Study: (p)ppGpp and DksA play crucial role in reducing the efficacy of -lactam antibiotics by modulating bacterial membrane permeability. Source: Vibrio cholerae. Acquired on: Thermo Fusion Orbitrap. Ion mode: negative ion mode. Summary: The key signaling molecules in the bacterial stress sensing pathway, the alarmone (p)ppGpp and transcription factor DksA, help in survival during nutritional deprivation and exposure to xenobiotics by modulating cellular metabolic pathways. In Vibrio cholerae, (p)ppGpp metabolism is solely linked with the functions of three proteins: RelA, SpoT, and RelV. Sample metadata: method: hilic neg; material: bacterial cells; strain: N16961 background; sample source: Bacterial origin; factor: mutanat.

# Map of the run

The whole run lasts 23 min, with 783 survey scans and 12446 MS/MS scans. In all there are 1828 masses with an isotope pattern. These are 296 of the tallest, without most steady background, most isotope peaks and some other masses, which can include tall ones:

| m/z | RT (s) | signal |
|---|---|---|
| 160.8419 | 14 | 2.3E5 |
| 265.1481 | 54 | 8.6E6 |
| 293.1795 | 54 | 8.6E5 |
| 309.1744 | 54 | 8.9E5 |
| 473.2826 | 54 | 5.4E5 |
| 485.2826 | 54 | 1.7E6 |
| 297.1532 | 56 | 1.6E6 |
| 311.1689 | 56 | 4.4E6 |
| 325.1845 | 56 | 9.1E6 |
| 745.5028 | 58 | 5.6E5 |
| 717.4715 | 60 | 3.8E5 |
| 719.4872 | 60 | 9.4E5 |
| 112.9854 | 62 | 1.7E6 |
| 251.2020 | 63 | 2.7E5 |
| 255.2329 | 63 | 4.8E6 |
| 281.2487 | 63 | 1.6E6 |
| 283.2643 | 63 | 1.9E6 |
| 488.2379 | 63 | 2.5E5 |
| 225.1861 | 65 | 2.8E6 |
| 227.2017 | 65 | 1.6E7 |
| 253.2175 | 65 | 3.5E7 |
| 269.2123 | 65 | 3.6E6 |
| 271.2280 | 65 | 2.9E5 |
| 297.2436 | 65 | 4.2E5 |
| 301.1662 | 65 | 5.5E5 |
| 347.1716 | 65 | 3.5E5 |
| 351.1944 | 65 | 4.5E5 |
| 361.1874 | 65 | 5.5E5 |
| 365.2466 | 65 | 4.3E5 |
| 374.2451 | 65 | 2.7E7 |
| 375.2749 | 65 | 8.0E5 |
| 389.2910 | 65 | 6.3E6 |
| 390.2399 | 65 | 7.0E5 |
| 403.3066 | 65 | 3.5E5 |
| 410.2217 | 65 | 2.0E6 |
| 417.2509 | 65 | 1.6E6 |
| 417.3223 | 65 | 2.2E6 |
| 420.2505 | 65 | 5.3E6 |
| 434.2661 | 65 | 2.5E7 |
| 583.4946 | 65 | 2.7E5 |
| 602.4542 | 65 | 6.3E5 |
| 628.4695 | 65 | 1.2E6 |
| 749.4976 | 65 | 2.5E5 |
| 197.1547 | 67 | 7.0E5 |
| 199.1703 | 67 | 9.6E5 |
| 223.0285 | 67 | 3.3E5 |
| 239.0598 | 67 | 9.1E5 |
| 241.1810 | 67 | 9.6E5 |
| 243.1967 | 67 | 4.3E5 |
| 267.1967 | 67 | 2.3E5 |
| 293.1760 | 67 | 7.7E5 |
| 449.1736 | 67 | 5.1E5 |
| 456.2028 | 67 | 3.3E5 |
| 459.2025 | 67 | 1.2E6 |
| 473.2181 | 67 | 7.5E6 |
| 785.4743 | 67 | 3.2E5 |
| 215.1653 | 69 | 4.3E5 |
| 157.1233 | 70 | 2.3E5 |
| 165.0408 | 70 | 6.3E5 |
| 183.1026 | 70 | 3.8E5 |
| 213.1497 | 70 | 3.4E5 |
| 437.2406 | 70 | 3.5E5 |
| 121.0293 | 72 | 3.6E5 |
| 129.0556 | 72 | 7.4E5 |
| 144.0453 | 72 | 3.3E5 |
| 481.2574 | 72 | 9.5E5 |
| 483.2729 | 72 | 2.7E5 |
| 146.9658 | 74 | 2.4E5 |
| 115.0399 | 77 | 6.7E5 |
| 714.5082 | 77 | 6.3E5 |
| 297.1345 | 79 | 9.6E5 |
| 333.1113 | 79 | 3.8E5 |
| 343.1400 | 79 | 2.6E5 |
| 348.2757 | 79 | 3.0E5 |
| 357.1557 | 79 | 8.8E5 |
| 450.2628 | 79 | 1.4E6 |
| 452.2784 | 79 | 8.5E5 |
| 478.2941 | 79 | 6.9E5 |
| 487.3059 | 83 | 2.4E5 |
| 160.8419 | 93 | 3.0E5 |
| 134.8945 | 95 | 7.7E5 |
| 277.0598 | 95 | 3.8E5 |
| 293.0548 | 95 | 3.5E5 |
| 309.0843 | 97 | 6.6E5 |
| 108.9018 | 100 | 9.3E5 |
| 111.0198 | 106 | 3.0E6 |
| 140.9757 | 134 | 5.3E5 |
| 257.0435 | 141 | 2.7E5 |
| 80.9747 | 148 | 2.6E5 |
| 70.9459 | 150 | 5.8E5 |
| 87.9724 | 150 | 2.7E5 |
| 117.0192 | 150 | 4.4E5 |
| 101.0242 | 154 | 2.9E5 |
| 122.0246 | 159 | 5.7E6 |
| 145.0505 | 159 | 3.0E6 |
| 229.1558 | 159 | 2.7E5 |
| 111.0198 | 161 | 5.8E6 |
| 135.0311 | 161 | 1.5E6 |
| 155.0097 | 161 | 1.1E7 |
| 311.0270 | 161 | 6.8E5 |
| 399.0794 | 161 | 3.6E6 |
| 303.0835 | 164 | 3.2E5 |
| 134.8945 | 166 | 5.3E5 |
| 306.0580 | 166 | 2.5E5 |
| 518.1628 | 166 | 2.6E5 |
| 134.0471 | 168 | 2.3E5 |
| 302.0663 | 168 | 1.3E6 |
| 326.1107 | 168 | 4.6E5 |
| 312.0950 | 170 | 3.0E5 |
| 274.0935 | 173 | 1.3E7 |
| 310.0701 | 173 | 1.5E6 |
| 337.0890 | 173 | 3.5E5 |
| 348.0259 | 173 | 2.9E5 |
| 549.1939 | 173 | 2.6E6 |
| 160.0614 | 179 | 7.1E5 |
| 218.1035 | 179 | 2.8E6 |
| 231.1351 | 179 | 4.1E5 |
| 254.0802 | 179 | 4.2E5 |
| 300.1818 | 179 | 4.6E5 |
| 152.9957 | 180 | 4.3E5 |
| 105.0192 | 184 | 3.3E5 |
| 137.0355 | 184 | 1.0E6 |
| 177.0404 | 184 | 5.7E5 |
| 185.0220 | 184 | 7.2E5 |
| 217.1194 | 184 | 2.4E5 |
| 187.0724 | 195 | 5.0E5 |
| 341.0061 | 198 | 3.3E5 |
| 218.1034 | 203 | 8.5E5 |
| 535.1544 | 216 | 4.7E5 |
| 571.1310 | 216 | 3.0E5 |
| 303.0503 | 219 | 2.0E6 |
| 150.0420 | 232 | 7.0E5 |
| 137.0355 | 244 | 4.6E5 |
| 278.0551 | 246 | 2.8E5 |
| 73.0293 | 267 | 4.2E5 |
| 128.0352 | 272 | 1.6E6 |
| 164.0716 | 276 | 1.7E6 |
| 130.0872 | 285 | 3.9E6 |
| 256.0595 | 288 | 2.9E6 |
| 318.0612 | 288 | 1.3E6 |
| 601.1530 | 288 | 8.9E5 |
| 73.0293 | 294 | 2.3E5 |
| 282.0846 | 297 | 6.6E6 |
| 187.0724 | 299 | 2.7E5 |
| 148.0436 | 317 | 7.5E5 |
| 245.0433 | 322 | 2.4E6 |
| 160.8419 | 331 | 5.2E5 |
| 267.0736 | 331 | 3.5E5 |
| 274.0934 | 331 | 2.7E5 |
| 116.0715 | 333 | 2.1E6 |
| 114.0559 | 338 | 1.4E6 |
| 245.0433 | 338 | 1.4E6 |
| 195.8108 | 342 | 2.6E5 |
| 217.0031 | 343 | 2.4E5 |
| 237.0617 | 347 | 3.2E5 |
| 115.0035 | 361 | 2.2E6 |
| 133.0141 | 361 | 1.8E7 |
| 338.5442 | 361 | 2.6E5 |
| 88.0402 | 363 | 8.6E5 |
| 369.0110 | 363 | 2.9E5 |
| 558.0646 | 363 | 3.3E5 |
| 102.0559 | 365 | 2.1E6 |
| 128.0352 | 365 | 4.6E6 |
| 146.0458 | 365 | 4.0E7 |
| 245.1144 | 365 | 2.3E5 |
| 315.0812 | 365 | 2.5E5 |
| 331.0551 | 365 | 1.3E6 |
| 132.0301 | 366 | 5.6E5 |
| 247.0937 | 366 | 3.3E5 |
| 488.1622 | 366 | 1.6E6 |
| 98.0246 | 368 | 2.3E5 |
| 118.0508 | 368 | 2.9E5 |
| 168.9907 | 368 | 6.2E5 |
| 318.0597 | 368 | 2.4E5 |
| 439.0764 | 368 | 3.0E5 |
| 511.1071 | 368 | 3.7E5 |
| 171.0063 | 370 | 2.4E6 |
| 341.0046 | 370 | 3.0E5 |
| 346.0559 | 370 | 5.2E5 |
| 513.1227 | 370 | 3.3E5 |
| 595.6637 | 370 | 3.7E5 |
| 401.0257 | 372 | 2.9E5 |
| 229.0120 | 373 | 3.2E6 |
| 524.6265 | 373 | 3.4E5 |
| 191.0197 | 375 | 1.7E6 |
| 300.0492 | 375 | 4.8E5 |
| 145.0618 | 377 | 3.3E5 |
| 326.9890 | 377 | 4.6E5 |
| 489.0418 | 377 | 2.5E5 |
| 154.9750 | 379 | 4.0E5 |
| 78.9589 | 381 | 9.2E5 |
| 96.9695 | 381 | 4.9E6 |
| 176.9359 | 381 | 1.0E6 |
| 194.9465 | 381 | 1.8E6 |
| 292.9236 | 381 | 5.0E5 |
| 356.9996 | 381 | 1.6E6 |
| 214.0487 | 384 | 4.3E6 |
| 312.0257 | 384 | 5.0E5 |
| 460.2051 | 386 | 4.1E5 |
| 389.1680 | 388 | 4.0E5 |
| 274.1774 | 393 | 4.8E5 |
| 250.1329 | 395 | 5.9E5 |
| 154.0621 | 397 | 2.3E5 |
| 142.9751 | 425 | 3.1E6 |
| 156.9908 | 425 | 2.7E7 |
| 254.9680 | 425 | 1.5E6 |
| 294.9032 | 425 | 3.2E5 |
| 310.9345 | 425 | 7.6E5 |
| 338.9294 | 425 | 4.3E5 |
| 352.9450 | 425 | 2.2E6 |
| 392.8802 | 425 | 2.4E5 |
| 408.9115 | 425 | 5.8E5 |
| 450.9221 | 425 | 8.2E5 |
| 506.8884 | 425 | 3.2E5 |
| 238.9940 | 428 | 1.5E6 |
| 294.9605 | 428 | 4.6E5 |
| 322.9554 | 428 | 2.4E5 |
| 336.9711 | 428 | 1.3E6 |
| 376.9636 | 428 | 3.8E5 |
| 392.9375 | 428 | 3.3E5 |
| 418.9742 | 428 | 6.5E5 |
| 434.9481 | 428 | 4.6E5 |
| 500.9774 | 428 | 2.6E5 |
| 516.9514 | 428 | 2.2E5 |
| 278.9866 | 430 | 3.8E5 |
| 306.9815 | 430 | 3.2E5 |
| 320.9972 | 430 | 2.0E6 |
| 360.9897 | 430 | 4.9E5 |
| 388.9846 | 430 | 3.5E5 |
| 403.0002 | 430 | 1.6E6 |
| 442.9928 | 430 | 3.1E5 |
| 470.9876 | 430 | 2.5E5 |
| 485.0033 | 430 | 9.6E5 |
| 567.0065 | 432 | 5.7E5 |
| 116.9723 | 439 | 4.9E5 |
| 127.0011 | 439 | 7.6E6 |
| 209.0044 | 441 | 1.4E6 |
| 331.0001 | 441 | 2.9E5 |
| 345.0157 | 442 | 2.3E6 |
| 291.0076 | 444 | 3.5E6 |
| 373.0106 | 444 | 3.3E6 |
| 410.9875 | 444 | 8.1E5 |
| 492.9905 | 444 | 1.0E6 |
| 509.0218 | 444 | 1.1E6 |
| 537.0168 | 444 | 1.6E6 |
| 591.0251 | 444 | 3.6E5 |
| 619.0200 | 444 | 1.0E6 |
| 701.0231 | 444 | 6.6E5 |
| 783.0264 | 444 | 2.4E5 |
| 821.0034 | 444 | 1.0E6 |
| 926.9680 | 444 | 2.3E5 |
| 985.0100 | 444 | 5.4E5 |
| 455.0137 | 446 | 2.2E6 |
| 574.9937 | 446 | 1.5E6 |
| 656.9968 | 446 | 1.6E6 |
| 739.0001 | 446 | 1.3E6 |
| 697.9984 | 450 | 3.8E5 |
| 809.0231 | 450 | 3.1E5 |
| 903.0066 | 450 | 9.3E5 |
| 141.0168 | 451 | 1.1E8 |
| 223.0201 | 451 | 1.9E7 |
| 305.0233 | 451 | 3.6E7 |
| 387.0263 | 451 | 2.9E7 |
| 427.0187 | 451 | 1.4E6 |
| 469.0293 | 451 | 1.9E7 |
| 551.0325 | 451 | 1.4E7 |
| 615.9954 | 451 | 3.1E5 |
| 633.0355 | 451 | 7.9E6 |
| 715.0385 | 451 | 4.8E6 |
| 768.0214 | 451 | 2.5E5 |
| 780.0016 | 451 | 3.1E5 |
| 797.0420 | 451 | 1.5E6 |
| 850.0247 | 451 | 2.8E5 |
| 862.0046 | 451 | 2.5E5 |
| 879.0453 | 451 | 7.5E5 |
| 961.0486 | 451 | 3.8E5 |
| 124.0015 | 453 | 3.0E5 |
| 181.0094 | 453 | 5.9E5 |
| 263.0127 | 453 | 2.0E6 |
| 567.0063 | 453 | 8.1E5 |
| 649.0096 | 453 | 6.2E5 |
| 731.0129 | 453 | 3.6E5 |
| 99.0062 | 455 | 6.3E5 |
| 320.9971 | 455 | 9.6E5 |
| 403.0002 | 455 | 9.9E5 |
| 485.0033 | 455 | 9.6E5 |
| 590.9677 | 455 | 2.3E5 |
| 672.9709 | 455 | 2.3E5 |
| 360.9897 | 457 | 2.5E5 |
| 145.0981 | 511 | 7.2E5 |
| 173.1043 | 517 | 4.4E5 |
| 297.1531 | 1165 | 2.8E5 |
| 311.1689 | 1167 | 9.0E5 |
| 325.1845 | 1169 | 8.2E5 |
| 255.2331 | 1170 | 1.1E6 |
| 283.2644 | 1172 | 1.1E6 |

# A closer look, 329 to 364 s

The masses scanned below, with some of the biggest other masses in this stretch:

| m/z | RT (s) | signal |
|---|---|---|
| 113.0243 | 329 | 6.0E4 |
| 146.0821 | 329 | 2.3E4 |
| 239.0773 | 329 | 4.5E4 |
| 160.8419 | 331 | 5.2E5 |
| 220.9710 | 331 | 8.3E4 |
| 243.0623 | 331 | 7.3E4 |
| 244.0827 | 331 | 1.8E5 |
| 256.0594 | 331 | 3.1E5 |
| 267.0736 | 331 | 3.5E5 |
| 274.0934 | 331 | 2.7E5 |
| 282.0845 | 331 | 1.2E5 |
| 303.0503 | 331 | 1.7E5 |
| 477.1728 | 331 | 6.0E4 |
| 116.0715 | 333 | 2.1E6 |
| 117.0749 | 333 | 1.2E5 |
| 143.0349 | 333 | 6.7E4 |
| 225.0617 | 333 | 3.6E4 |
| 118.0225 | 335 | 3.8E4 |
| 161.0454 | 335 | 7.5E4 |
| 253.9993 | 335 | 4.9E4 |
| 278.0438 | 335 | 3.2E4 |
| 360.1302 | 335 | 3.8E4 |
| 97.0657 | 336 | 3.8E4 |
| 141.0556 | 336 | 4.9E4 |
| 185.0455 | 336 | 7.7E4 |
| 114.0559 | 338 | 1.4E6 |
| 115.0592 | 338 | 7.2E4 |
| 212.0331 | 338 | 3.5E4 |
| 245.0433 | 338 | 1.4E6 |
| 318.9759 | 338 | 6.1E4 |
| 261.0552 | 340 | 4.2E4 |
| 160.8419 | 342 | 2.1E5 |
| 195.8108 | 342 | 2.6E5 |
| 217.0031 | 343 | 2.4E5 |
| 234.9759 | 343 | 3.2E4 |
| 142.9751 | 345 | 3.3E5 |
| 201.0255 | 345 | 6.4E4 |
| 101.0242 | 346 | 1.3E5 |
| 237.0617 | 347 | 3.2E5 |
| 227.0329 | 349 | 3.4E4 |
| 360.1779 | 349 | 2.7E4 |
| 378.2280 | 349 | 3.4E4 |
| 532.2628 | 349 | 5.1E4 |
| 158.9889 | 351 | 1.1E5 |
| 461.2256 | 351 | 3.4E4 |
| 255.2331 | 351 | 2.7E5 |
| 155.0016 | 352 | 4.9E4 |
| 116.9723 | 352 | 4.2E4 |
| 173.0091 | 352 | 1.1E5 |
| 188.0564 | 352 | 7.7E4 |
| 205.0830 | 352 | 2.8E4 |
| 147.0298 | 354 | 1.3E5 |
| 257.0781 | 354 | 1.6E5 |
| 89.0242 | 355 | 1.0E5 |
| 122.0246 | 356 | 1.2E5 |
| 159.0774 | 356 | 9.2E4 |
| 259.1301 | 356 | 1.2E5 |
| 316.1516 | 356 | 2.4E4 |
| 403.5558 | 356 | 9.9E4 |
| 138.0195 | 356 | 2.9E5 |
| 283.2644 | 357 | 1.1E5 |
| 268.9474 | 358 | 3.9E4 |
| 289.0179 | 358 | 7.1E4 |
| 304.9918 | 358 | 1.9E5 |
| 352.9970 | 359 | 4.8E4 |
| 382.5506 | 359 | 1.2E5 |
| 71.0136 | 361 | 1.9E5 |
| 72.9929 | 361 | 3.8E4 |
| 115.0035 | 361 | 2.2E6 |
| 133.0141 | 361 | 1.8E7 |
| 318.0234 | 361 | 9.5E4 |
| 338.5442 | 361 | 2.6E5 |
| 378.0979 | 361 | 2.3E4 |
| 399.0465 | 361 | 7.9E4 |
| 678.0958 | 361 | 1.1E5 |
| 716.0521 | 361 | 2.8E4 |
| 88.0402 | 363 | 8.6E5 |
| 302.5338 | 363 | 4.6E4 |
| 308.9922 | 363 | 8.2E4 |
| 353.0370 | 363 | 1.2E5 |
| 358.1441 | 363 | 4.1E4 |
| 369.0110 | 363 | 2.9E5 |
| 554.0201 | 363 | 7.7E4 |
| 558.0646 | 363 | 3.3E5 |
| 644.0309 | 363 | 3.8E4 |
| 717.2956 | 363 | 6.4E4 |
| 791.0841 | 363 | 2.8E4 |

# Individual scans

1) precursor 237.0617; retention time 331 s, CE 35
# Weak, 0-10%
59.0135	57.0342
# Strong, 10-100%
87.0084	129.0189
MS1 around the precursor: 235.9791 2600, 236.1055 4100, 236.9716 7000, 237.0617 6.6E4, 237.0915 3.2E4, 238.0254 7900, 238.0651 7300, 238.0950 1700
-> Ion formula C8H13O8-; adduct and structure open. Confidence 1.00.
Peak formulas, by exact mass:
- 129.0189 = C5H5O4-
- 87.0084 = C3H3O3-
- 59.0135 = C2H3O2-
- 57.0342 = C3H5O-

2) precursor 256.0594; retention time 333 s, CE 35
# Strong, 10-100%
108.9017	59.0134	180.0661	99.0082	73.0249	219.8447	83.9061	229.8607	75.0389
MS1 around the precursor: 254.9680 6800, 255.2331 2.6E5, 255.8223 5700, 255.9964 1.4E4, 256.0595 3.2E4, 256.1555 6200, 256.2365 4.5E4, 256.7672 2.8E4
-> Reads as inorganic or metal-containing ion. This scan alone may not settle the call. Confidence 0.78. The spectrum may be mixed.

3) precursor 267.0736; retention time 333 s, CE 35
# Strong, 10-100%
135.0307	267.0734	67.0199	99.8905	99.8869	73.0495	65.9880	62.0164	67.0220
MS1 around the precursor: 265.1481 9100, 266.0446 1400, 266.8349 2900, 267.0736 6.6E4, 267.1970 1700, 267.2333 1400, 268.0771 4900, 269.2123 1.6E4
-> C10H11N4O5-; most likely C10H12N4O5 as [M-H]-. No structure assigned. Confidence 0.78.
Peak formulas, by exact mass:
- 267.0734 = C10H11N4O5- precursor
- 135.0307 = C5H3N4O-
Ranked candidates for C10H12N4O5 [M-H]-:
- Inosine, O=c1nc[nH]c2c1ncn2C1OC(CO)C(O)C1O, p=45%
- Allopurinol riboside, OCC1OC(n2ncc3c(O)ncnc32)C(O)C1O, p=8%
- other, p=47%

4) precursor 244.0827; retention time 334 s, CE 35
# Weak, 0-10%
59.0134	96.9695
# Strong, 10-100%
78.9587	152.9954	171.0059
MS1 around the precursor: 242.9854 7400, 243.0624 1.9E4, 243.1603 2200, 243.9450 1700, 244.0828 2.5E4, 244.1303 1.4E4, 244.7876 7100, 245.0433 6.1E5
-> Ion formula C10H14NO6-; adduct and structure open. This scan alone may not settle the call. Much of the strong signal is not assigned to this ion. The spectrum may be mixed.

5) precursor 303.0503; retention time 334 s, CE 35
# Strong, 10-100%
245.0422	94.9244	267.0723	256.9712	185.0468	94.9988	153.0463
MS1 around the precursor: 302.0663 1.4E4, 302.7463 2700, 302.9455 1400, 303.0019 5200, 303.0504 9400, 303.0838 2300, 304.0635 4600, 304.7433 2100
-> Appears at about the same time as scan 3, and together they fit one molecule, C10H12N4O5, as [M-H]- there and [M+Cl]- here. The ion is then C10H12ClN4O5-.

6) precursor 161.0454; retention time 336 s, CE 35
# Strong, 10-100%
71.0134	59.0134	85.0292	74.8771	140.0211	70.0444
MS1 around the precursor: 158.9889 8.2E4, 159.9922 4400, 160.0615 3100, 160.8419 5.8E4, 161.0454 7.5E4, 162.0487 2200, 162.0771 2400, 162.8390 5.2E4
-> Ion formula C6H9O5-; adduct and structure open. Confidence 1.00.
Peak formulas, by exact mass:
- 85.0292 = C4H5O2-
- 71.0134 = C3H3O2-
- 59.0134 = C2H3O2-

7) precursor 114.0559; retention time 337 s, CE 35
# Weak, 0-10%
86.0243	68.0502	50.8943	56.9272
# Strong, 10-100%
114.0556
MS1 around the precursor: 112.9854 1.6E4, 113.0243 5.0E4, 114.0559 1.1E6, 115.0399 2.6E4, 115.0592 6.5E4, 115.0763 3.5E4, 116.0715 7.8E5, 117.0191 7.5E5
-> Ion formula C5H8NO2-; adduct and structure open. Confidence 1.00.
Peak formulas, by exact mass:
- 114.0556 = C5H8NO2- precursor
- 86.0243 = C3H4NO2-
- 68.0502 = C4H6N-

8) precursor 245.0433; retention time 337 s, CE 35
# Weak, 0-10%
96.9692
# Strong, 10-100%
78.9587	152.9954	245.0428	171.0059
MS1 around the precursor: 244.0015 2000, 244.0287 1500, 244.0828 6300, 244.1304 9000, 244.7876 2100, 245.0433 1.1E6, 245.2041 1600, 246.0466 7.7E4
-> Ion formula C6H14O8P-; adduct and structure open. Confidence 1.00.
Peak formulas, by exact mass:
- 245.0428 = C6H14O8P- precursor
- 171.0059 = C3H8O6P-
- 152.9954 = C3H6O5P-
- 96.9692 = H2O4P-
- 78.9587 = O3P-

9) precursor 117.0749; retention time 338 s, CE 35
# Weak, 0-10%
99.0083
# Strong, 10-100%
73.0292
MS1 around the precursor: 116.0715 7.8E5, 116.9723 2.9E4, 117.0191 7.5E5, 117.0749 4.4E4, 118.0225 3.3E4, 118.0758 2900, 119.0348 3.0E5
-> Not annotated. The spectrum may be mixed.

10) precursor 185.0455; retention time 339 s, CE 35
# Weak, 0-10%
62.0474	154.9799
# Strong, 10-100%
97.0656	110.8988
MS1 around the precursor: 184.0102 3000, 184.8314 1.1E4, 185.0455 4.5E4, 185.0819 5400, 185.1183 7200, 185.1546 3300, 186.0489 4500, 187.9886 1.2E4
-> C8H9O5-; most likely C8H10O5 as [M-H]-. No structure assigned. Confidence 0.81.
Peak formulas, by exact mass:
- 97.0656 = C6H9O-

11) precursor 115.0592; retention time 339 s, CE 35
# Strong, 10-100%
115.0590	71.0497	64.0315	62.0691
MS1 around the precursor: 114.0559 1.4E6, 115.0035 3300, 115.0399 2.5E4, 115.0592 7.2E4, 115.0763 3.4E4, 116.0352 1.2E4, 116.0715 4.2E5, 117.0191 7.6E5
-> Ion formula C5H8NO2-; adduct and structure open. The selected precursor is its M+1 isotope peak.

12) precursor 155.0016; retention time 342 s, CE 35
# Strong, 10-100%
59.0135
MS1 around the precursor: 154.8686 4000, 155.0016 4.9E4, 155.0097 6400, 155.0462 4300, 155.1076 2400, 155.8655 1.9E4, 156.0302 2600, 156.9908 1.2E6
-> Tentative composition C3H7O5S-. The call may need more than this one scan. Confidence 0.84.
Peak formulas, by exact mass:
- 59.0135 = C2H3O2-
Ranked candidates for C3H8O5S [M-H]-:
- LLQ, O=S(=O)(O)CC(O)CO, p=45%
- 2,2-dihydroxypropane-1-sulfonic acid, CC(O)(O)CS(=O)(=O)O, p=3%
- other, p=52%

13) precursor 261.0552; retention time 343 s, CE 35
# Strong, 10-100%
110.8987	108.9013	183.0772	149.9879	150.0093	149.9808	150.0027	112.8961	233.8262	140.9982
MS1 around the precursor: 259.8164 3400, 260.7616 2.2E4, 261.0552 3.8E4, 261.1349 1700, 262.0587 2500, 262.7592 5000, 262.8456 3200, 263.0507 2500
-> Tentative composition C9H13N2O5S-. This scan alone may not settle the call. Much of the strong signal is not assigned to this ion.

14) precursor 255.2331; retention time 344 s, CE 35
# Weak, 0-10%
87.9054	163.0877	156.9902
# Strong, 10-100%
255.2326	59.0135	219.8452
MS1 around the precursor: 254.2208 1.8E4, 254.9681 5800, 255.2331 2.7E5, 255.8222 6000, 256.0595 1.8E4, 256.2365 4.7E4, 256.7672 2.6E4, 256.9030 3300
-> Ion formula C16H31O2-; adduct and structure open. This scan alone may not settle the call. Confidence 0.96.
Peak formulas, by exact mass:
- 255.2326 = C16H31O2- precursor
- 59.0135 = C2H3O2-
Ranked candidates for C16H32O2 [M-H]-:
- tetradecan-2-yl acetate, CCCCCCCCCCCCC(C)OC(C)=O, p=5%
- Tetradecyl acetate, CCCCCCCCCCCCCCOC(C)=O, p=4%
- tetradecan-6-yl acetate, CCCCCCCCC(CCCCC)OC(C)=O, p=4%
- tetradecan-7-yl acetate, CCCCCCCC(CCCCCC)OC(C)=O, p=3%
- other, p=84%

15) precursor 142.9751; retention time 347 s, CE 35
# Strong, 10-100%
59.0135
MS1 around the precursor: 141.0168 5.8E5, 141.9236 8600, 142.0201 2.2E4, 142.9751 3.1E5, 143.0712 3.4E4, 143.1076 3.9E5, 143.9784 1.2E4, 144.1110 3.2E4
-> Tentative composition C2H4ClO5-. Another ion of the same compound would help confirm this. Confidence 0.88. The spectrum may be mixed.

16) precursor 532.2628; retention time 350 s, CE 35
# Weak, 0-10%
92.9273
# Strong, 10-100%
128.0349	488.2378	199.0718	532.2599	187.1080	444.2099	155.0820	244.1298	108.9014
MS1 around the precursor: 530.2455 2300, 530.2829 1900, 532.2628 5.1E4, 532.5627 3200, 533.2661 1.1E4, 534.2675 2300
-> C22H38N5O10-; most likely C22H39N5O10 as [M-H]-. No structure assigned. Confidence 0.96.
Peak formulas, by exact mass:
- 532.2599 = C22H38N5O10- precursor
- 444.2099 = C20H32N2O9-•
- 244.1298 = C10H18N3O4-
- 199.0718 = C8H11N2O4-
- 187.1080 = C8H15N2O3-
- 155.0820 = C7H11N2O2-
- 128.0349 = C5H6NO3-

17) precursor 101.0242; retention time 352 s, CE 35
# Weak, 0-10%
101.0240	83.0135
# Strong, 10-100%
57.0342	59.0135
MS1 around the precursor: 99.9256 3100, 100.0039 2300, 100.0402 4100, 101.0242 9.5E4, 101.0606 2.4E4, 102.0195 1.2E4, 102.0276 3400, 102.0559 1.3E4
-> C4H5O3-; most likely C4H6O3 as [M-H]-. No structure assigned. Confidence 0.97.
Peak formulas, by exact mass:
- 101.0240 = C4H5O3- precursor
- 83.0135 = C4H3O2-
- 59.0135 = C2H3O2-
- 57.0342 = C3H5O-
Ranked candidates for C4H6O3 [M-H]-:
- CC(=O)C=C(O)O (in silico), p=14%
- 4-methylideneoxetane-2,2-diol, C=C1CC(O)(O)O1, p=4%
- 3,3-dihydroxycyclobutan-1-one, O=C1CC(O)(O)C1, p=4%
- other, p=78%

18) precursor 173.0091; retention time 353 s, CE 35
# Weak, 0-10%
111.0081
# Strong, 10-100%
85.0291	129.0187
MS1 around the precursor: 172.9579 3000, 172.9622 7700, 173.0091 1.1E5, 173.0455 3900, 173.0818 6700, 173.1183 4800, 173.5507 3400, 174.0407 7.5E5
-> Ion formula C6H5O6-; adduct and structure open. Confidence 1.00. Likely class: Carboxylic acids and derivatives.
Peak formulas, by exact mass:
- 129.0187 = C5H5O4-
- 111.0081 = C5H3O3-
- 85.0291 = C4H5O2-

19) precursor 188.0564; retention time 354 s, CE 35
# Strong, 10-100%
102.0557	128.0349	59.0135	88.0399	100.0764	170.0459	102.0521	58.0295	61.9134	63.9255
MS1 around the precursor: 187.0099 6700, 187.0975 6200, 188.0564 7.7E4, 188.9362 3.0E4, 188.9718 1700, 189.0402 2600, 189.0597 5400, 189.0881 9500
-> Ion formula C7H10NO5-; adduct and structure open. Confidence 1.00. Likely class: Carboxylic acids and derivatives.
Peak formulas, by exact mass:
- 170.0459 = C7H8NO4-
- 128.0349 = C5H6NO3-
- 102.0557 = C4H8NO2-
- 100.0764 = C5H10NO-
- 88.0399 = C3H6NO2-
- 59.0135 = C2H3O2-
- 58.0295 = C2H4NO-

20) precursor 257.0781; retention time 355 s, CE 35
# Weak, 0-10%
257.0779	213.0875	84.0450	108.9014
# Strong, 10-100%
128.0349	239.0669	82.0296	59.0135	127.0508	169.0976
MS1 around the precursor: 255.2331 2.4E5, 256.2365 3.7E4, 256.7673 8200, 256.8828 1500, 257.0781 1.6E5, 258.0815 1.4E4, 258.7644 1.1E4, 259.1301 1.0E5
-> Ion formula C10H13N2O6-; adduct and structure open. Confidence 1.00. Likely class: Carboxylic acids and derivatives.
Peak formulas, by exact mass:
- 257.0779 = C10H13N2O6- precursor
- 239.0669 = C10H11N2O5-
- 213.0875 = C9H13N2O4-
- 169.0976 = C8H13N2O2-
- 128.0349 = C5H6NO3-
- 127.0508 = C5H7N2O2-
- 84.0450 = C4H6NO-
- 82.0296 = C4H4NO-
- 59.0135 = C2H3O2-

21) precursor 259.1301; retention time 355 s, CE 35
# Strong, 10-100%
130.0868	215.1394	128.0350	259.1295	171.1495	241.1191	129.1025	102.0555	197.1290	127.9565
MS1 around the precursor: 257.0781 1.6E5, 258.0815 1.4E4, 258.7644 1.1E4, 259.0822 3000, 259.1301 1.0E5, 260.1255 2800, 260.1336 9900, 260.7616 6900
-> [M-H]- of C11H20N2O5; a weak lead is Leu-Glu, CC(C)CC(N)C(=O)NC(CCC(=O)O)C(=O)O or something close to it. Confidence 0.68. Likely class: Carboxylic acids and derivatives.
Peak formulas, by exact mass:
- 259.1295 = C11H19N2O5- precursor
- 241.1191 = C11H17N2O4-
- 215.1394 = C10H19N2O3-
- 197.1290 = C10H17N2O2-
- 171.1495 = C9H19N2O-
- 130.0868 = C6H12NO2-
- 129.1025 = C6H13N2O-
- 128.0350 = C5H6NO3-
- 102.0555 = C4H8NO2-
Ranked candidates for C11H20N2O5 [M-H]-:
- Leu-Glu, CC(C)CC(N)C(=O)NC(CCC(=O)O)C(=O)O, p=10%
- Isoleucylglutamate, CCC(C)C(N)C(=O)NC(CCC(=O)O)C(=O)O, p=7%
- other, p=83%

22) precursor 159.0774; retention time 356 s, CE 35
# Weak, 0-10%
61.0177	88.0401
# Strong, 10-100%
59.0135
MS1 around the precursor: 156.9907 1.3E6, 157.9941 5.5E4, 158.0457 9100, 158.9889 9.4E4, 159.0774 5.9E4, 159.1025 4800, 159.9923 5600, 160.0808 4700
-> Ion formula C6H11N2O3-; adduct and structure open. Confidence 0.98.
Peak formulas, by exact mass:
- 88.0401 = C3H6NO2-
- 59.0135 = C2H3O2-

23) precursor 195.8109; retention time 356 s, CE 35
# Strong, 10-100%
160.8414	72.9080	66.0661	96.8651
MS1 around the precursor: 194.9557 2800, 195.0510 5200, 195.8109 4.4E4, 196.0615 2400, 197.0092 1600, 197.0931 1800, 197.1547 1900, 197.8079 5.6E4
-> Reads as inorganic or metal-containing ion. Confidence 0.65.

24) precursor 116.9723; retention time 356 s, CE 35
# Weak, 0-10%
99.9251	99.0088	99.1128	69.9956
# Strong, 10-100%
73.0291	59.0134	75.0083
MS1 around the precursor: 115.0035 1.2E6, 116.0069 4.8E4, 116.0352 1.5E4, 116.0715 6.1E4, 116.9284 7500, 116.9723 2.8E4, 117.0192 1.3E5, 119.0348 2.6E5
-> Not annotated. The spectrum may be mixed.

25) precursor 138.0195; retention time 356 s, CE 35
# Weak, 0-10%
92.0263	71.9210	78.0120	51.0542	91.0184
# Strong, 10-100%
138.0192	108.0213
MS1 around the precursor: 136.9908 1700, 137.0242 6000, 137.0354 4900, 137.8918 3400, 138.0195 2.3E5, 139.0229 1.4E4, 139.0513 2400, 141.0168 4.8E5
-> C6H4NO3-; most likely C6H5NO3 as [M-H]-. No structure assigned.

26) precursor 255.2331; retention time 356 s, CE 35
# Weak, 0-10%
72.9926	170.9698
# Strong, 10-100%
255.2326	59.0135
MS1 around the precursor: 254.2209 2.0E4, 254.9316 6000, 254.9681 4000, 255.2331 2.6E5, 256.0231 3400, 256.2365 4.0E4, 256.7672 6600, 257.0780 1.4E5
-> C16H31O2-; most likely C16H32O2 as [M-H]-. No structure assigned. Confidence 0.72.
Peak formulas, by exact mass:
- 255.2326 = C16H31O2- precursor
- 59.0135 = C2H3O2-
Ranked candidates for C16H32O2 [M-H]-:
- tetradecan-2-yl acetate, CCCCCCCCCCCCC(C)OC(C)=O, p=9%
- tetradecan-6-yl acetate, CCCCCCCCC(CCCCC)OC(C)=O, p=7%
- tetradecan-7-yl acetate, CCCCCCCC(CCCCCC)OC(C)=O, p=6%
- other, p=78%

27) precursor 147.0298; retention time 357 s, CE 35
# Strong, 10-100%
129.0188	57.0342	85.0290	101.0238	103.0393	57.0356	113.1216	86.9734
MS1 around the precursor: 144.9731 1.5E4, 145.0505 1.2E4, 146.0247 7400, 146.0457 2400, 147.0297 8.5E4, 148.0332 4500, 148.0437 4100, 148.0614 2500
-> Neutral formula C5H8O5 ([M-H]-); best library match 2-Hydroxyglutaric acid, SMILES OC(=O)C(O)CCC(=O)O. The isomer 3-Hydroxyglutaric acid (O=C(O)CC(O)CC(=O)O) fits about as well.
Peak formulas, by exact mass:
- 129.0188 = C5H5O4-
- 103.0393 = C4H7O3-
- 101.0238 = C4H5O3-
- 85.0290 = C4H5O2-
- 57.0342 = C3H5O-

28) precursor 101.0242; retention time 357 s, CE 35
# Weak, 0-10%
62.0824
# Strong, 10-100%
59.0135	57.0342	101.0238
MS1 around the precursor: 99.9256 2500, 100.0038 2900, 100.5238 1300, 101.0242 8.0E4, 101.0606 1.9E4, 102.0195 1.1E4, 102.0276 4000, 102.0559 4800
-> C4H5O3-; most likely C4H6O3 as [M-H]-. No structure assigned. Confidence 0.84.
Peak formulas, by exact mass:
- 101.0238 = C4H5O3- precursor
- 59.0135 = C2H3O2-
- 57.0342 = C3H5O-
Ranked candidates for C4H6O3 [M-H]-:
- 3-hydroxybut-2-enoic acid, CC(O)=CC(=O)O, p=18%
- 3-hydroxybut-3-enoic Acid, C=C(O)CC(=O)O, p=3%
- buta-1,3-diene-1,1,3-triol, C=C(O)C=C(O)O, p=3%
- other, p=76%

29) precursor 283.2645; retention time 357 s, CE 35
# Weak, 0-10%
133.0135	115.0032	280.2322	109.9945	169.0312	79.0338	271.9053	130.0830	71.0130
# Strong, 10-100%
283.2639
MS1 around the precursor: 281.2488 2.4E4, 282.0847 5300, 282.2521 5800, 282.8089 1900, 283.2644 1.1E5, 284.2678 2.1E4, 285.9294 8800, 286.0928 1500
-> Tentative composition C18H35O2-.

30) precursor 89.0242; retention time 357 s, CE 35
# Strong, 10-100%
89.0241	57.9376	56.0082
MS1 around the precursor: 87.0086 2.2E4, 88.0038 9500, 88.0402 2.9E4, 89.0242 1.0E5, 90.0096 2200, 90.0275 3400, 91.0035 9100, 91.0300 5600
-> Tentative composition C3H5O3-. This scan alone may not settle the call.

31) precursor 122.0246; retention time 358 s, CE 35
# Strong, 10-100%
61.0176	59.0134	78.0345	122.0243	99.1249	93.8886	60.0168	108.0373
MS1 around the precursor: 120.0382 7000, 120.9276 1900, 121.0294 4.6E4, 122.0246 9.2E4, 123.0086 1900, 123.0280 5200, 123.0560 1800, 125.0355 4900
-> C6H4NO2-; most likely C6H5NO2 as [M-H]-. No structure assigned.

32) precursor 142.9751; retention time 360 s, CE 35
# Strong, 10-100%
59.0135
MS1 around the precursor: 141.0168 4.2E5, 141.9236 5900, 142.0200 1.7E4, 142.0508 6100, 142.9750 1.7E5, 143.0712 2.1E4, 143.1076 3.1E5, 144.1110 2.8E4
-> Tentative composition C2H4ClO5-. Another ion of the same compound would help confirm this. Confidence 0.81. The spectrum may be mixed.

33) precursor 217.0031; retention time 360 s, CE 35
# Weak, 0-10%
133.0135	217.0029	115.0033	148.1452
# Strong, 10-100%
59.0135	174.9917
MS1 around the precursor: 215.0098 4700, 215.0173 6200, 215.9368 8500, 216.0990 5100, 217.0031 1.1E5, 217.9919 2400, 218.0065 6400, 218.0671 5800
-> Mass differences fit C2H2O to 174.9917. Formula candidates: C4H11O6P2-, score 0.15.

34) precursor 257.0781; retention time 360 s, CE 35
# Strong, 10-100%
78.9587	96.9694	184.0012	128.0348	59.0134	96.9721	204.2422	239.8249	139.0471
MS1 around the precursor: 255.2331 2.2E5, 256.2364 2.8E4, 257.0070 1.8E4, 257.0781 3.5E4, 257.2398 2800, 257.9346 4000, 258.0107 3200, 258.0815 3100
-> Ion formula C10H13N2O6-; adduct and structure open. This scan alone may not settle the call. Much of the strong signal is not assigned to this ion.

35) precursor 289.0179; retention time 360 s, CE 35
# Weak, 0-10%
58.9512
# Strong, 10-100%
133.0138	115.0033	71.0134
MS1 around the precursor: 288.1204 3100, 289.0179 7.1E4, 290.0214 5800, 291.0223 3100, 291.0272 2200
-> Tentative composition C10H9O10-. Confidence 0.56.
Peak formulas, by exact mass:
- 133.0138 = C4H5O5-
- 115.0033 = C4H3O4-
- 71.0134 = C3H3O2-
Ranked candidates for C10H10O10 [M-H]-:
- O=CCC1(O)CC(=O)OC(C(=O)O)CC(=O)OOC1=O, p=10%
- 1,4,7,10,13-pentaoxacyclopentadecane-2,5,8,11,14-pentone, O=C1COC(=O)COC(=O)COC(=O)COC(=O)CO1, p=4%
- other, p=86%

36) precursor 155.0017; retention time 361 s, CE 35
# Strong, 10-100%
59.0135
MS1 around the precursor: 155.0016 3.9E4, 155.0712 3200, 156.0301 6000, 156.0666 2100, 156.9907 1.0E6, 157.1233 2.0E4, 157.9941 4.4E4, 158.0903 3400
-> Tentative composition C3H7O5S-. The call may need more than this one scan. Confidence 0.84.
Peak formulas, by exact mass:
- 59.0135 = C2H3O2-
Ranked candidates for C3H8O5S [M-H]-:
- LLQ, O=S(=O)(O)CC(O)CO, p=45%
- 2,2-dihydroxypropane-1-sulfonic acid, CC(O)(O)CS(=O)(=O)O, p=3%
- other, p=52%

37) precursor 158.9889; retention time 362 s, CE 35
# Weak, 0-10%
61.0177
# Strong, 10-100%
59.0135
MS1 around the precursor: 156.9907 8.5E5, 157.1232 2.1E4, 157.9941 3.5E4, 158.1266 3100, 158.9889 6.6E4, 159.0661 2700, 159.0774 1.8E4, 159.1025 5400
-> Formula candidates: C3H8ClO3S-, score 0.12.

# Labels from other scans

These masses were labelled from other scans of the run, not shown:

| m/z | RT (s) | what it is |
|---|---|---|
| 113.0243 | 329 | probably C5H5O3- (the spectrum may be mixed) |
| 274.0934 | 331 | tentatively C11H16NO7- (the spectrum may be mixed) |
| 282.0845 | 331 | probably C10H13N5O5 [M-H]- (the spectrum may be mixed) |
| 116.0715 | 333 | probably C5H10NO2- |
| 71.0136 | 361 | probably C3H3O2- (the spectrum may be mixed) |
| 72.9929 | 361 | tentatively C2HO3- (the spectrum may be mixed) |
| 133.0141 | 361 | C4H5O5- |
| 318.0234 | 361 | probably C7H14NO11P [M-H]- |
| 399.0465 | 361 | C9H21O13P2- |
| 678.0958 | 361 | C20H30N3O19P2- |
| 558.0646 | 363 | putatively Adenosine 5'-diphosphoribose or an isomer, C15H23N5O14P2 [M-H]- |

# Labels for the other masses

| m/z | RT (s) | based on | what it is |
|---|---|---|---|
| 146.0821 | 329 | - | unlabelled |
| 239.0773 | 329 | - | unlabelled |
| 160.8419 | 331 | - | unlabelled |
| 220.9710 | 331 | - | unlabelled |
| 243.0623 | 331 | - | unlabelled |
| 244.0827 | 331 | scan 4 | probably C10H14NO6- (the spectrum may be mixed) |
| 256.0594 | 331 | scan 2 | probably an inorganic or metal-containing ion |
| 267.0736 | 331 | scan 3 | probably C10H12N4O5 [M-H]- |
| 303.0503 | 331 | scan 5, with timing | probably [M+Cl]- of the molecule that gives 267.0736 (C10H12N4O5) |
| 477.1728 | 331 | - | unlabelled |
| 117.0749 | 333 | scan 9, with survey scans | probably an isotope peak of 116.0715 |
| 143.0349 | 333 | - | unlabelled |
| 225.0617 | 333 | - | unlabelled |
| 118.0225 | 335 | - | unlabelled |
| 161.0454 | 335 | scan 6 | C6H9O5- |
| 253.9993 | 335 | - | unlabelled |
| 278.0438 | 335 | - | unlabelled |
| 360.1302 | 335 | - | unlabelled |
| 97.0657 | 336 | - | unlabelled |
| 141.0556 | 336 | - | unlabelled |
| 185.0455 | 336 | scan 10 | probably C8H10O5 [M-H]- |
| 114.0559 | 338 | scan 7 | C5H8NO2- |
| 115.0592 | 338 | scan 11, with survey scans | probably an isotope peak of 114.0559 |
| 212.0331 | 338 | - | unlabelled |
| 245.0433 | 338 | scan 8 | C6H14O8P- |
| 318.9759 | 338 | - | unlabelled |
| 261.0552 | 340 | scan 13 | tentatively C9H13N2O5S- (the spectrum may be mixed) |
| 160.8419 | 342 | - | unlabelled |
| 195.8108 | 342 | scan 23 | probably an inorganic or metal-containing ion |
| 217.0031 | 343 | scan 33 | unlabelled |
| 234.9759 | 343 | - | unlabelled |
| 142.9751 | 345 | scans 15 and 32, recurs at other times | tentatively C2H4ClO5- (the spectrum may be mixed) (perhaps background, or a peak's tail) |
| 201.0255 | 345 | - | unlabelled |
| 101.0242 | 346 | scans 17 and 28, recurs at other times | probably C4H6O3 [M-H]- (perhaps background, or a peak's tail) |
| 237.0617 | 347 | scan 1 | C8H13O8- |
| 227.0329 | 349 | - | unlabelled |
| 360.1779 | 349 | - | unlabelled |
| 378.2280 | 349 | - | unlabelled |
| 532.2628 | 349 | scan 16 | probably C22H39N5O10 [M-H]- |
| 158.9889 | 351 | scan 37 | unlabelled |
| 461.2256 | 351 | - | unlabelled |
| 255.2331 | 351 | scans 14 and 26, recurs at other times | probably C16H32O2 [M-H]- (perhaps background, or a peak's tail) |
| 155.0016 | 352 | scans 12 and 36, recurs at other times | tentatively C3H7O5S- (perhaps background, or a peak's tail) |
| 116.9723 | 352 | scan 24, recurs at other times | unlabelled (perhaps background, or a peak's tail) |
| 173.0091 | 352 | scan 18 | C6H5O6- |
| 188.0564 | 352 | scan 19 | C7H10NO5- |
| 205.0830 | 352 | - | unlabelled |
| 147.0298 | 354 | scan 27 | putatively 2-Hydroxyglutaric acid or an isomer, C5H8O5 [M-H]- |
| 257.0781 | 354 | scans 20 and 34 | C10H13N2O6- |
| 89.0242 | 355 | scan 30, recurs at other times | tentatively C3H5O3- (perhaps background, or a peak's tail) |
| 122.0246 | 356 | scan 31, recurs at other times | probably C6H5NO2 [M-H]- (perhaps background, or a peak's tail) |
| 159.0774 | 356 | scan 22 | C6H11N2O3- |
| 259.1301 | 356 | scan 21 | tentatively Leu-Glu or an isomer, C11H20N2O5 [M-H]- |
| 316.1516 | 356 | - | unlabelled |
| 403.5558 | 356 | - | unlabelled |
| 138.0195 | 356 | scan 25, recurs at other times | probably C6H5NO3 [M-H]- (perhaps background, or a peak's tail) |
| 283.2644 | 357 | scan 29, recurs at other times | tentatively C18H35O2- (perhaps background, or a peak's tail) |
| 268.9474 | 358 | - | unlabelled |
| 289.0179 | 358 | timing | probably [2M+Na-2H]- of the molecule that gives 133.0141 (C4H6O5) |
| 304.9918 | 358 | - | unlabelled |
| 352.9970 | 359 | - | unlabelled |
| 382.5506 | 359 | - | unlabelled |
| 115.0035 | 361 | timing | probably [M-H-H2O]- of the molecule that gives 133.0141 (C4H6O5) |
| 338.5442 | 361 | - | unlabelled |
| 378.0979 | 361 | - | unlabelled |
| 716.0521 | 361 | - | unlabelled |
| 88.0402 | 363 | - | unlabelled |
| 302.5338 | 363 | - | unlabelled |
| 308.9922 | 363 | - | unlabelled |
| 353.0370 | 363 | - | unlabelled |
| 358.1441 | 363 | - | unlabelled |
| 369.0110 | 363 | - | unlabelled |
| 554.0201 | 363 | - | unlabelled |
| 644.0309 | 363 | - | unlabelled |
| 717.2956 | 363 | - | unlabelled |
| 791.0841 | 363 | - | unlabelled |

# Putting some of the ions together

- At 331 s, 2 masses probably come from one molecule, C10H12N4O5: 267.0736 [M-H]- and 303.0503 [M+Cl]-.
- At 361 s, 3 masses probably come from one molecule, C4H6O5: 133.0141 [M-H]-, 115.0035 [M-H-H2O]- and 289.0179 [2M+Na-2H]-.